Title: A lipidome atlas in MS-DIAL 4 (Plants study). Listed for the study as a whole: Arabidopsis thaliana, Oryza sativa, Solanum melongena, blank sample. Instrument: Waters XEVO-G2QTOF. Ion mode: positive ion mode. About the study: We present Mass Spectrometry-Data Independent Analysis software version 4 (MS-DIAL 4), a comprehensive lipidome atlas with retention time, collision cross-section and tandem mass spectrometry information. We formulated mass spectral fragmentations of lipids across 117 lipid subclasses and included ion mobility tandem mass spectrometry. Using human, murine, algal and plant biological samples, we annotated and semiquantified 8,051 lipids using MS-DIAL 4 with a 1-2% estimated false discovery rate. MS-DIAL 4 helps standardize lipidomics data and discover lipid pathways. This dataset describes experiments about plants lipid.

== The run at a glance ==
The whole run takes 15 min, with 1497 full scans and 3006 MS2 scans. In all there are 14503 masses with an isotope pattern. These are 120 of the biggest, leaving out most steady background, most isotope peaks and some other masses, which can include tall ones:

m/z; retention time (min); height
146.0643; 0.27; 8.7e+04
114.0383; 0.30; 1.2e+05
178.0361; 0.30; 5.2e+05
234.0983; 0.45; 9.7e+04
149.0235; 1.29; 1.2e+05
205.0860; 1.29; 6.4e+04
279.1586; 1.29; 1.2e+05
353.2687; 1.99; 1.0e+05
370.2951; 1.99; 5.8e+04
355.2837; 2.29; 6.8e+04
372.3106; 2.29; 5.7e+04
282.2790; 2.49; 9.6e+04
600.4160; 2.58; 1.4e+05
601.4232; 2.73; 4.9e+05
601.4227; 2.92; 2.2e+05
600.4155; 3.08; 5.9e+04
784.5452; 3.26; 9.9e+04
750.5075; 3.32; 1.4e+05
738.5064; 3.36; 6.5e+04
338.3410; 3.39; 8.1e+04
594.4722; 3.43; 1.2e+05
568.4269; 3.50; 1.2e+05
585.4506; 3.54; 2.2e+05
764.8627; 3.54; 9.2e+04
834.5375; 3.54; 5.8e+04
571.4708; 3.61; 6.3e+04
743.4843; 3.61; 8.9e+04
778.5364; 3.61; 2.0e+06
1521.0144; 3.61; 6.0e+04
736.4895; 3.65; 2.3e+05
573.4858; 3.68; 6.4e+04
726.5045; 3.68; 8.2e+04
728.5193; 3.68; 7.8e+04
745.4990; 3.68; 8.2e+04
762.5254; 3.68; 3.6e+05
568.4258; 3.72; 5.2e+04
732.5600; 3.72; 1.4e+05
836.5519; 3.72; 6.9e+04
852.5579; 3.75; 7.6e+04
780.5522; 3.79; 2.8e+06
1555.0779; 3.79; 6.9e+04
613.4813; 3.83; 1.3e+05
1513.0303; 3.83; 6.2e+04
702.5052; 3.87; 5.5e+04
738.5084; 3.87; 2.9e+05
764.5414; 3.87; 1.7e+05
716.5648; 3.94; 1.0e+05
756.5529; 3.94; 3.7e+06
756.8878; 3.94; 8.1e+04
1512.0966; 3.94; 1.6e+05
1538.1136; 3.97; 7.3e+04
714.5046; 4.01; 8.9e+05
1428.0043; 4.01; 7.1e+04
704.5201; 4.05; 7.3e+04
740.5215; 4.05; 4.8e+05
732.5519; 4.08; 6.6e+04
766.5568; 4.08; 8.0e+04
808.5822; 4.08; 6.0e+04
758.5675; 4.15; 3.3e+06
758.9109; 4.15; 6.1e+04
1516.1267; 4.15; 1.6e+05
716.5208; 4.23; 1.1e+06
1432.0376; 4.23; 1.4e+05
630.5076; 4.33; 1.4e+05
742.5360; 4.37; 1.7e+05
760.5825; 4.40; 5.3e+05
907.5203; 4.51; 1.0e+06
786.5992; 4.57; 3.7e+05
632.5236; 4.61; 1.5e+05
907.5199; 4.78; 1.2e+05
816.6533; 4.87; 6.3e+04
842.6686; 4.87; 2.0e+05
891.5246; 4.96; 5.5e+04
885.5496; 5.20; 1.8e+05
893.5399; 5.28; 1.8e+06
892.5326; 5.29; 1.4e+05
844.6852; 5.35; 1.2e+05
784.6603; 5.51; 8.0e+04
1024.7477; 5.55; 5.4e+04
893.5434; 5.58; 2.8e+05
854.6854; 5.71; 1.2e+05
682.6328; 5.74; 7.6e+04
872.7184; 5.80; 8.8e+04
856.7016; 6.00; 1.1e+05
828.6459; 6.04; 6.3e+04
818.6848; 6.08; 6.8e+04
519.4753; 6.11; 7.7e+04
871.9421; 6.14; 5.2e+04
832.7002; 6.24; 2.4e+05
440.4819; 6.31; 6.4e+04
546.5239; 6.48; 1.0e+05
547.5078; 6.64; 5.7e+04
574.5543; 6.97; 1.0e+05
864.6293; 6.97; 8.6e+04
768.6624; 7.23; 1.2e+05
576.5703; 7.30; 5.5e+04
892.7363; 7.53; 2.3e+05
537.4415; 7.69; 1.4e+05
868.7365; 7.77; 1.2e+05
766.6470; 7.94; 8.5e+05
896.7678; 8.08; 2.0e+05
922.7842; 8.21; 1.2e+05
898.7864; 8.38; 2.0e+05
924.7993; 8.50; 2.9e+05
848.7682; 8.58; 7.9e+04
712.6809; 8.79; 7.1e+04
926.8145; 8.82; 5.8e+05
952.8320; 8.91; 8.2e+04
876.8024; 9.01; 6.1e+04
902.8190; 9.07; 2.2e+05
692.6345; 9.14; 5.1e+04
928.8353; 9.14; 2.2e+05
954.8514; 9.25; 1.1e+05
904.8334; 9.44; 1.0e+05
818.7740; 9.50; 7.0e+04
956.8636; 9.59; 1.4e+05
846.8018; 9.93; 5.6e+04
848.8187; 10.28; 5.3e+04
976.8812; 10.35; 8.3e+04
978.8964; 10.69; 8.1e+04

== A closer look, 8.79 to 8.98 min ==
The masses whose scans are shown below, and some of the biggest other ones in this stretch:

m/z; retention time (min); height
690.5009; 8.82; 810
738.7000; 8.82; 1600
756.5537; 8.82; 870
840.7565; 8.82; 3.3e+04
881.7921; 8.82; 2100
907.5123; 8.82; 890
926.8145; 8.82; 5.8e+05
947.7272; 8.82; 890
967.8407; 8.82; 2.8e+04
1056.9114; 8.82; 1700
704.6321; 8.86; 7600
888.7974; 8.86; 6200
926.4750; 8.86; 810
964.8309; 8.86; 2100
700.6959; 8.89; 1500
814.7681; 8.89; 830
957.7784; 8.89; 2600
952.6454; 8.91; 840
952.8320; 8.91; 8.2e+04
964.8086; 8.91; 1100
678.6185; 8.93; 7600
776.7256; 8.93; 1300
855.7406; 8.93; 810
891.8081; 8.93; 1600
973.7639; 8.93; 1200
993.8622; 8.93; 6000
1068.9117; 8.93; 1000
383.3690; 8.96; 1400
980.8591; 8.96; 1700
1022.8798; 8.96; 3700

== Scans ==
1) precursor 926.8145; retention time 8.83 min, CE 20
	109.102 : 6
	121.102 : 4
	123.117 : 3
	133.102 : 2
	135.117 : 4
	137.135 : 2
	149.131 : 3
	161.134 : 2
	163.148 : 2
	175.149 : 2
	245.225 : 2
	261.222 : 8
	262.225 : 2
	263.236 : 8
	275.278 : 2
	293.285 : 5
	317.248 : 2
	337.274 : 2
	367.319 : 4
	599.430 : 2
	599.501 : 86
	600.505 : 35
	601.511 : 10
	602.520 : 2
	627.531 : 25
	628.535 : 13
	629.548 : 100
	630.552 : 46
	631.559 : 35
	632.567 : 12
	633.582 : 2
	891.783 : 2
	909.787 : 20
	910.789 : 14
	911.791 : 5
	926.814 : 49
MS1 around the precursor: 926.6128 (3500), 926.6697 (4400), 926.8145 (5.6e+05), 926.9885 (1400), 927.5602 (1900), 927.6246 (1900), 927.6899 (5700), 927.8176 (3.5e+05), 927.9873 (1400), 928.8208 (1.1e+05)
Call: Lipid: TG 56:5 (C59H104O6, [M+NH4]+). Only the total of carbons and double bonds is known.
Peak assignments:
  926.814: C59H108NO6+ precursor
  910.789: C58H104NO6+ (CH4 lost)
  909.787: C59H105O6+ (NH3 lost)
  629.548: C41H73O4+
  627.531: C41H71O4+
  599.501: C39H67O4+
  367.319: C23H43O3+
  293.285: C20H37O+
  263.236: C18H31O+
  261.222: C18H29O+
  109.102: C8H13+

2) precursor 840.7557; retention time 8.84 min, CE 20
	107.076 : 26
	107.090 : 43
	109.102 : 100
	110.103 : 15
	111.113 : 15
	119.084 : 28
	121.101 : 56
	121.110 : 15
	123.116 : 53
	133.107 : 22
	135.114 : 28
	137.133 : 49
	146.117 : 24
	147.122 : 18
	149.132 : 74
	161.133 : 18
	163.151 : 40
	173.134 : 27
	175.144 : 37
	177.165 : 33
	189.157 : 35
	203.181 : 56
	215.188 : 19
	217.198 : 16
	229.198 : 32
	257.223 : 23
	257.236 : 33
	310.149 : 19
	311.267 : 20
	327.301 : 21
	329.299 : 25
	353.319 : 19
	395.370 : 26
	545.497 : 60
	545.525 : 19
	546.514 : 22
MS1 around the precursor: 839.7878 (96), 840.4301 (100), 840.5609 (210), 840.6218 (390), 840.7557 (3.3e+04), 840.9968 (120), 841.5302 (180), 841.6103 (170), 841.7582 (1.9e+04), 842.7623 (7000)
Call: Fragments with one fitting formula: 161.133 C12H17+, 149.132 C11H17+, 137.133 C10H17+, 123.116 C9H15+, 109.102 C8H13+. Formula: undetermined. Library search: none.

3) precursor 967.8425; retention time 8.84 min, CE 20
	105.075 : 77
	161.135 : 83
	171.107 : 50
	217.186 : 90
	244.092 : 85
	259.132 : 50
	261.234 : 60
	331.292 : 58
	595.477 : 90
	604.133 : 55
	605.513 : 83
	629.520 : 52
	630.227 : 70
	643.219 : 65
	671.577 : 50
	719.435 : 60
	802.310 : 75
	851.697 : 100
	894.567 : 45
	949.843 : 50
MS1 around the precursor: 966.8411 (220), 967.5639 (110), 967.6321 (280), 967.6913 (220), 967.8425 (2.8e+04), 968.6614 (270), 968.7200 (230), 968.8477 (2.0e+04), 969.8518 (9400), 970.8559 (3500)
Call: Composition C61H111N2O6+; not identified further. Another ion of the same compound would help confirm this.

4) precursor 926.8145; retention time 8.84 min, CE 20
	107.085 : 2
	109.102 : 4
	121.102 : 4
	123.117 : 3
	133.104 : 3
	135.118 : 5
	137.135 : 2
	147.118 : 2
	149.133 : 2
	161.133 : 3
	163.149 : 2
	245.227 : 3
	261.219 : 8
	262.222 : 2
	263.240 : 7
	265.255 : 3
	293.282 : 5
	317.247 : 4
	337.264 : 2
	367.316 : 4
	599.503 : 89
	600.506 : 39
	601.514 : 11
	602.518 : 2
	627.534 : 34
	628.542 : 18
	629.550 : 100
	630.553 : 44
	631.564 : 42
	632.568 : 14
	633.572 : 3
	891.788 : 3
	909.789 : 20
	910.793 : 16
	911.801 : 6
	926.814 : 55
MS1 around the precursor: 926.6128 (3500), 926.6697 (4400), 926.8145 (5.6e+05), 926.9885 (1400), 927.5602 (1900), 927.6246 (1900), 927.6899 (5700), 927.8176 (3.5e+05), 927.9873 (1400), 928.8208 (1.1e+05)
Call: Lipid: TG 56:5 (C59H104O6, [M+NH4]+). Only the total of carbons and double bonds is known.
Peak assignments:
  926.814: C59H108NO6+ precursor
  909.789: C59H105O6+ (NH3 lost)
  631.564: C41H75O4+
  629.550: C41H73O4+
  627.534: C41H71O4+
  601.514: C39H69O4+
  599.503: C39H67O4+
  293.282: C20H37O+
  261.219: C18H29O+
  109.102: C8H13+

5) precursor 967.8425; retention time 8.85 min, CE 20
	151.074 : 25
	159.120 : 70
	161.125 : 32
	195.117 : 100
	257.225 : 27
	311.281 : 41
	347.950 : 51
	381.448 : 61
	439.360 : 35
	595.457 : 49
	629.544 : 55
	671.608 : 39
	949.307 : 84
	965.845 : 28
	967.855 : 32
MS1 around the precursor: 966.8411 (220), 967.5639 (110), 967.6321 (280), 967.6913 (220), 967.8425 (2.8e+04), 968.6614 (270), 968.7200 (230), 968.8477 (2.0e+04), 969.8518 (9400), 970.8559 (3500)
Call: Composition C61H111N2O6+; not identified further. Another ion of the same compound would help confirm this.
Peak assignments:
  671.608: C43H79N2O3+
  629.544: C36H73N2O6+
  439.360: C30H47O2+
  257.225: C19H29+
  195.117: C15H15+
  151.074: C9H11O2+

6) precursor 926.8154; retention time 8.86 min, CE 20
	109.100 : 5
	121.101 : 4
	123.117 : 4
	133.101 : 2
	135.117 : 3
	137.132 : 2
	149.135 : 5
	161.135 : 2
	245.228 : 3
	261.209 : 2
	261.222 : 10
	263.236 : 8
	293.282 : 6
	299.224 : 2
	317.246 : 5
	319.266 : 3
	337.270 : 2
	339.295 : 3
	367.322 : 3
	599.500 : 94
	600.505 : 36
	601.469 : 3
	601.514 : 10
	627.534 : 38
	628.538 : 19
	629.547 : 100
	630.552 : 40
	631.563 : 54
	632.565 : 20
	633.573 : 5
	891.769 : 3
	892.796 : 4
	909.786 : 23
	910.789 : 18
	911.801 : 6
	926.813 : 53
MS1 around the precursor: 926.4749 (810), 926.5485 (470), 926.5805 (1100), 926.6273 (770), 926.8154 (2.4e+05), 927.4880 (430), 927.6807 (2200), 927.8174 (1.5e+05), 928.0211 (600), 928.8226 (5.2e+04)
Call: Composition C59H108NO6+; not identified further.
Peak assignments:
  926.813: C59H108NO6+ precursor
  910.789: C58H104NO6+ (CH4 lost)
  909.786: C59H105O6+ (NH3 lost)
  631.563: C41H75O4+
  629.547: C41H73O4+
  627.534: C41H71O4+
  601.514: C39H69O4+
  599.500: C39H67O4+
  317.246: C21H33O2+
  293.282: C20H37O+
  263.236: C18H31O+
  261.222: C18H29O+
  109.100: C8H13+

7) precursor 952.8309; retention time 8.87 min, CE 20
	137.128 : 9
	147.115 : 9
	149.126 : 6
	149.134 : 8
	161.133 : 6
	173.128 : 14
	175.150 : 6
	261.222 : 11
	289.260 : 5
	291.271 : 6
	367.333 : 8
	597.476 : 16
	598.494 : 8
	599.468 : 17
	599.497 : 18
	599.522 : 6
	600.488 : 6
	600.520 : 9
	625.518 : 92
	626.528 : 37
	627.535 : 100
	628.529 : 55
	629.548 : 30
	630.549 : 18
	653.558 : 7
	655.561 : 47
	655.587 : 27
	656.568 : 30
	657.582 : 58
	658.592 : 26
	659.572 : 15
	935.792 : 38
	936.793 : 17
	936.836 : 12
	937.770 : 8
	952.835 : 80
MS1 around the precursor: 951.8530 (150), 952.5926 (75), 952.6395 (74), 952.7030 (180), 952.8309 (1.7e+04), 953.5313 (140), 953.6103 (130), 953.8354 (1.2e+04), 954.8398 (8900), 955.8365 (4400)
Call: Composition C61H110NO6+; not identified further. Class: Glycerolipids.
Peak assignments:
  952.835: C61H110NO6+ precursor
  658.592: C39H80NO6+
  657.582: C43H77O4+
  655.587: C40H79O6+
  655.561: C43H75O4+
  630.549: C40H72NO4+
  629.548: C41H73O4+
  628.529: C40H70NO4+
  627.535: C41H71O4+
  625.518: C41H69O4+
  600.520: C35H70NO6+
  599.522: C36H71O6+
  599.468: C38H63O5+
  367.333: C27H43+
  261.222: C18H29O+
  161.133: C12H17+
  147.115: C11H15+

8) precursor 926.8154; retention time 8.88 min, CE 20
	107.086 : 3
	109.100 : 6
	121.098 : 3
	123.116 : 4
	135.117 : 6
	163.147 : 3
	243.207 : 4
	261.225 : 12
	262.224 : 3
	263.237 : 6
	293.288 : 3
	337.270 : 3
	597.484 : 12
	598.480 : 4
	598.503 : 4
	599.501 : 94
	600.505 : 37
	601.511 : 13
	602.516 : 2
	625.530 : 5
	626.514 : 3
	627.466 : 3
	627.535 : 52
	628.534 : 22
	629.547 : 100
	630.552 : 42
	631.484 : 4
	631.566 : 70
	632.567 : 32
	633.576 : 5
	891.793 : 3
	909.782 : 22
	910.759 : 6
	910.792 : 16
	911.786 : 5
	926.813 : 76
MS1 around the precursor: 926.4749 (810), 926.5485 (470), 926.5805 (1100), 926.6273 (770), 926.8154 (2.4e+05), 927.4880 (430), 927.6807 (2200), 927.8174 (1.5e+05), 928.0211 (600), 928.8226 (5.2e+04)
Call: Composition C59H108NO6+; not identified further. Class: Glycerolipids.
Peak assignments:
  926.813: C59H108NO6+ precursor
  909.782: C59H105O6+ (NH3 lost)
  631.566: C41H75O4+
  629.547: C41H73O4+
  628.534: C40H70NO4+
  627.535: C41H71O4+
  599.501: C39H67O4+
  598.503: C35H68NO6+
  597.484: C39H65O4+
  263.237: C18H31O+
  109.100: C8H13+

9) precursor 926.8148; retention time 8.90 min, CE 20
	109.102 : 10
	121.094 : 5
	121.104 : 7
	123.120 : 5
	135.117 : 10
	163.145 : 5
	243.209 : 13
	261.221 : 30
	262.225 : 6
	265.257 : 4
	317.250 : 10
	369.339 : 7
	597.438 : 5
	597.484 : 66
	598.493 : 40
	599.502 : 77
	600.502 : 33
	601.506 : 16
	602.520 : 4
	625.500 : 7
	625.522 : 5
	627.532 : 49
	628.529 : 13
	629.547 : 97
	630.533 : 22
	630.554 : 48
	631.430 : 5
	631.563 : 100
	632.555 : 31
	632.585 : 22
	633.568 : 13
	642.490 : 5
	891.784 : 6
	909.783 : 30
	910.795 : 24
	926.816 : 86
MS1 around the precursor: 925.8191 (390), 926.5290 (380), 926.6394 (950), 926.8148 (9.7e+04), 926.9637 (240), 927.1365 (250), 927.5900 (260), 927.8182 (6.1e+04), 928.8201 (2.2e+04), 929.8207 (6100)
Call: Composition C59H108NO6+; not identified further. Class: Glycerolipids.
Peak assignments:
  926.816: C59H108NO6+ precursor
  909.783: C59H105O6+ (NH3 lost)
  891.784: C59H103O5+ (H2O + NH3 lost)
  632.585: C37H78NO6+
  632.555: C40H74NO4+
  631.563: C41H75O4+
  629.547: C41H73O4+
  628.529: C40H70NO4+
  627.532: C41H71O4+
  625.522: C41H69O4+
  599.502: C39H67O4+
  597.484: C39H65O4+
  261.221: C18H29O+
  243.209: C18H27+
  109.102: C8H13+

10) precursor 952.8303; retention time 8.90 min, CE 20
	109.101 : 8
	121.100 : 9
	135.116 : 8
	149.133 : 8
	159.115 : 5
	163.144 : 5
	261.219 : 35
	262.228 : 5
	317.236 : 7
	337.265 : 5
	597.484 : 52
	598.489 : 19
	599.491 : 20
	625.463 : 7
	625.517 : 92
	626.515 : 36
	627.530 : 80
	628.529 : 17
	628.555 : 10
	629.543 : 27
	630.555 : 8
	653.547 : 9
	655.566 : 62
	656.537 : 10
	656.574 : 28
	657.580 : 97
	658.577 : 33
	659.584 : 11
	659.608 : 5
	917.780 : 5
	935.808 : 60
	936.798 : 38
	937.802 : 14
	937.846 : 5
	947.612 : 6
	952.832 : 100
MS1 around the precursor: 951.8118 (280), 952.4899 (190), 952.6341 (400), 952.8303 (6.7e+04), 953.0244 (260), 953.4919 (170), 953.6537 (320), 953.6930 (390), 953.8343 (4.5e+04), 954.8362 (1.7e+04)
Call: Composition C61H110NO6+; not identified further.
Peak assignments:
  952.832: C61H110NO6+ precursor
  936.798: C60H106NO6+ (CH4 lost)
  935.808: C61H107O6+ (NH3 lost)
  659.608: C47H79O+
  658.577: C42H76NO4+
  657.580: C43H77O4+
  655.566: C43H75O4+
  653.547: C43H73O4+
  628.555: C37H74NO6+
  628.529: C40H70NO4+
  627.530: C41H71O4+
  626.515: C40H68NO4+
  625.517: C41H69O4+
  597.484: C39H65O4+
  149.133: C11H17+
  109.101: C8H13+

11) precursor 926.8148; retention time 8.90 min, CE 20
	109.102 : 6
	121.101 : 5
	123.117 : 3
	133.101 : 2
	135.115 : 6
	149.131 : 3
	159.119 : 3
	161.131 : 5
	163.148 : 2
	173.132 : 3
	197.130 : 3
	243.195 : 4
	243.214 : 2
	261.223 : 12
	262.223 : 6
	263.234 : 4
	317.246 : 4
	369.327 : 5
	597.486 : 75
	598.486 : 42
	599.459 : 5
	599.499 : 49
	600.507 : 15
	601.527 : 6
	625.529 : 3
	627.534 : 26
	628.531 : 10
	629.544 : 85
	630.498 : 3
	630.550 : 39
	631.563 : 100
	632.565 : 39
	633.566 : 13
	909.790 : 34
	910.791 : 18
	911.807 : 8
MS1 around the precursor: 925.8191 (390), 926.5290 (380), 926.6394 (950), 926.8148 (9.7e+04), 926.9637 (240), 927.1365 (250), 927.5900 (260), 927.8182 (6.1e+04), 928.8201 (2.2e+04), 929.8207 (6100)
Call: Composition C59H108NO6+; not identified further. Class: Glycerolipids.
Peak assignments:
  910.791: C58H104NO6+ (CH4 lost)
  909.790: C59H105O6+ (NH3 lost)
  631.563: C41H75O4+
  628.531: C40H70NO4+
  627.534: C41H71O4+
  599.499: C39H67O4+
  598.486: C38H64NO4+
  597.486: C39H65O4+
  161.131: C12H17+
  109.102: C8H13+

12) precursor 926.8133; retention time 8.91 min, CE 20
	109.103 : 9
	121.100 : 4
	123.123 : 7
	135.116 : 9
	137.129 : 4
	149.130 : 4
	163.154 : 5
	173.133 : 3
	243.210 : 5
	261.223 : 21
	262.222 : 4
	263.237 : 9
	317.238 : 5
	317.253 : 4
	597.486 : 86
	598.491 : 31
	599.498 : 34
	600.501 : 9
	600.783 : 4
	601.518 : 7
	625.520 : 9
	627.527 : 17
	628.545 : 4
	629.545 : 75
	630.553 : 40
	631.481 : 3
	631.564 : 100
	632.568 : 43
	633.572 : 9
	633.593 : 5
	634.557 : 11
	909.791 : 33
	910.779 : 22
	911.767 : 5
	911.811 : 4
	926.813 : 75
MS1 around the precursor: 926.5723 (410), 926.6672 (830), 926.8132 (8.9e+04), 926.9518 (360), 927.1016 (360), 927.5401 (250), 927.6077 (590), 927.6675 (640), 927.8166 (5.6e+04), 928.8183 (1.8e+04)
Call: Composition C59H108NO6+; not identified further. Class: Glycerolipids.
Peak assignments:
  926.813: C59H108NO6+ precursor
  910.779: C58H104NO6+ (CH4 lost)
  909.791: C59H105O6+ (NH3 lost)
  633.593: C45H77O+
  631.564: C41H75O4+
  629.545: C41H73O4+
  625.520: C41H69O4+
  601.518: C39H69O4+
  599.498: C39H67O4+
  597.486: C39H65O4+
  263.237: C18H31O+
  261.223: C18H29O+
  243.210: C18H27+

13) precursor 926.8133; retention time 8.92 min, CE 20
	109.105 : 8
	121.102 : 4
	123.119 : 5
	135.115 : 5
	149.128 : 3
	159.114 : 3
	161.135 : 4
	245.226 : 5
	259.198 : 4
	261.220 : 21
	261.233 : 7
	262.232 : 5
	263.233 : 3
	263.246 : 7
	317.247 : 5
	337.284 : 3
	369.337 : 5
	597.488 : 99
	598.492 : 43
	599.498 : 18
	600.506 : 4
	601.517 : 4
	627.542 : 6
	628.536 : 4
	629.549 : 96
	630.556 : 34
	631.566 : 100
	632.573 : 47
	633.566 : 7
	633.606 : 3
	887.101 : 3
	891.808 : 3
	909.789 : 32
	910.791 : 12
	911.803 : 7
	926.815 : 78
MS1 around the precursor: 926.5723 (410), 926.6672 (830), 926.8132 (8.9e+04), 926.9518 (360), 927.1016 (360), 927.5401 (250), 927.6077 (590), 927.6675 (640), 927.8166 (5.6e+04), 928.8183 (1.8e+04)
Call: Lipid: TG 56:5 (C59H104O6, [M+NH4]+).
Peak assignments:
  926.815: C59H108NO6+ precursor
  909.789: C59H105O6+ (NH3 lost)
  631.566: C41H75O4+
  629.549: C41H73O4+
  597.488: C39H65O4+
  369.337: C23H45O3+
  317.247: C21H33O2+
  261.220: C18H29O+
  245.226: C18H29+

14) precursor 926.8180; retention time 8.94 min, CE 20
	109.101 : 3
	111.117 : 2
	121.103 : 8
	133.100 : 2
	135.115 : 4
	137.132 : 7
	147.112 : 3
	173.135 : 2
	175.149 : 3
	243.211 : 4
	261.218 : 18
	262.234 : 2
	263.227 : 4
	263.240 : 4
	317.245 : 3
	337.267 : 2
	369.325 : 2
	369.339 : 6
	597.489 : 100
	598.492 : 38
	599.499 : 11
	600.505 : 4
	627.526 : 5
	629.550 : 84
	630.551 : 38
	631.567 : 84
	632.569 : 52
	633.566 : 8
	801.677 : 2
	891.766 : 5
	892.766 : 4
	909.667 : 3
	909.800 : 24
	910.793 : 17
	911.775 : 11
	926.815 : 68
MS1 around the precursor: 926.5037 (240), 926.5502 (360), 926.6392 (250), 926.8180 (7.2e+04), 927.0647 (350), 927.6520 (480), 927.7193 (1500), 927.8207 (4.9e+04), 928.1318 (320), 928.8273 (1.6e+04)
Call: triacylglycerol; TG 56:5; C59H104O6; [M+NH4]+.
Peak assignments:
  926.815: C59H108NO6+ precursor
  631.567: C41H75O4+
  629.550: C41H73O4+
  599.499: C39H67O4+
  597.489: C39H65O4+
  137.132: C10H17+

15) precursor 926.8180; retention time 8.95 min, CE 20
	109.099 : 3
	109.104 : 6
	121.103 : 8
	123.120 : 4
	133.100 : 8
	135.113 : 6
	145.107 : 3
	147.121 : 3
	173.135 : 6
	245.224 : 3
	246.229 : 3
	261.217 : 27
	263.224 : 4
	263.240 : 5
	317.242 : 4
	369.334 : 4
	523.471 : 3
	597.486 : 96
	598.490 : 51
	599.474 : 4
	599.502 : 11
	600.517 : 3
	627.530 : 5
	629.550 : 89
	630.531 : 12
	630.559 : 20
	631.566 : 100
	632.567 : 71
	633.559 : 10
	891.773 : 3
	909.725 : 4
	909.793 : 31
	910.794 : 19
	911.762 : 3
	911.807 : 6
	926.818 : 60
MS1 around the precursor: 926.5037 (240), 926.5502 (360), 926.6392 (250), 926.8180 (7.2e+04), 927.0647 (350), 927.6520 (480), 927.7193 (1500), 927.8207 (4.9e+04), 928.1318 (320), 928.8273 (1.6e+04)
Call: [M+NH4]+ of TG 56:5, C59H104O6 (rule-based lipid annotation). Sum composition; the individual chains are not resolved.
Peak assignments:
  926.818: C59H108NO6+ precursor
  909.793: C59H105O6+ (NH3 lost)
  631.566: C41H75O4+
  629.550: C41H73O4+
  627.530: C41H71O4+
  599.502: C39H67O4+
  597.486: C39H65O4+
  369.334: C23H45O3+
  133.100: C10H13+

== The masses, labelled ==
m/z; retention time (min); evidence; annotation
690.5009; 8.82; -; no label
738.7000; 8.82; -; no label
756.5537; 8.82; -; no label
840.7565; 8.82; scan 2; no label
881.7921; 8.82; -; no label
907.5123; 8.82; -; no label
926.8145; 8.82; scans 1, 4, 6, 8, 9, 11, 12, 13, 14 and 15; TG 56:5, C59H104O6 [M+NH4]+
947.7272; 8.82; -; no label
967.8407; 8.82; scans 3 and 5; probably C61H111N2O6+
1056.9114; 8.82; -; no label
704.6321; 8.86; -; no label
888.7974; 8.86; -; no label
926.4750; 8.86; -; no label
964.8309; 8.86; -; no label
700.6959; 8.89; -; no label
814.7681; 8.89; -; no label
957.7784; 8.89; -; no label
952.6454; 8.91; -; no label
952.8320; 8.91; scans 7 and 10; C61H110NO6+
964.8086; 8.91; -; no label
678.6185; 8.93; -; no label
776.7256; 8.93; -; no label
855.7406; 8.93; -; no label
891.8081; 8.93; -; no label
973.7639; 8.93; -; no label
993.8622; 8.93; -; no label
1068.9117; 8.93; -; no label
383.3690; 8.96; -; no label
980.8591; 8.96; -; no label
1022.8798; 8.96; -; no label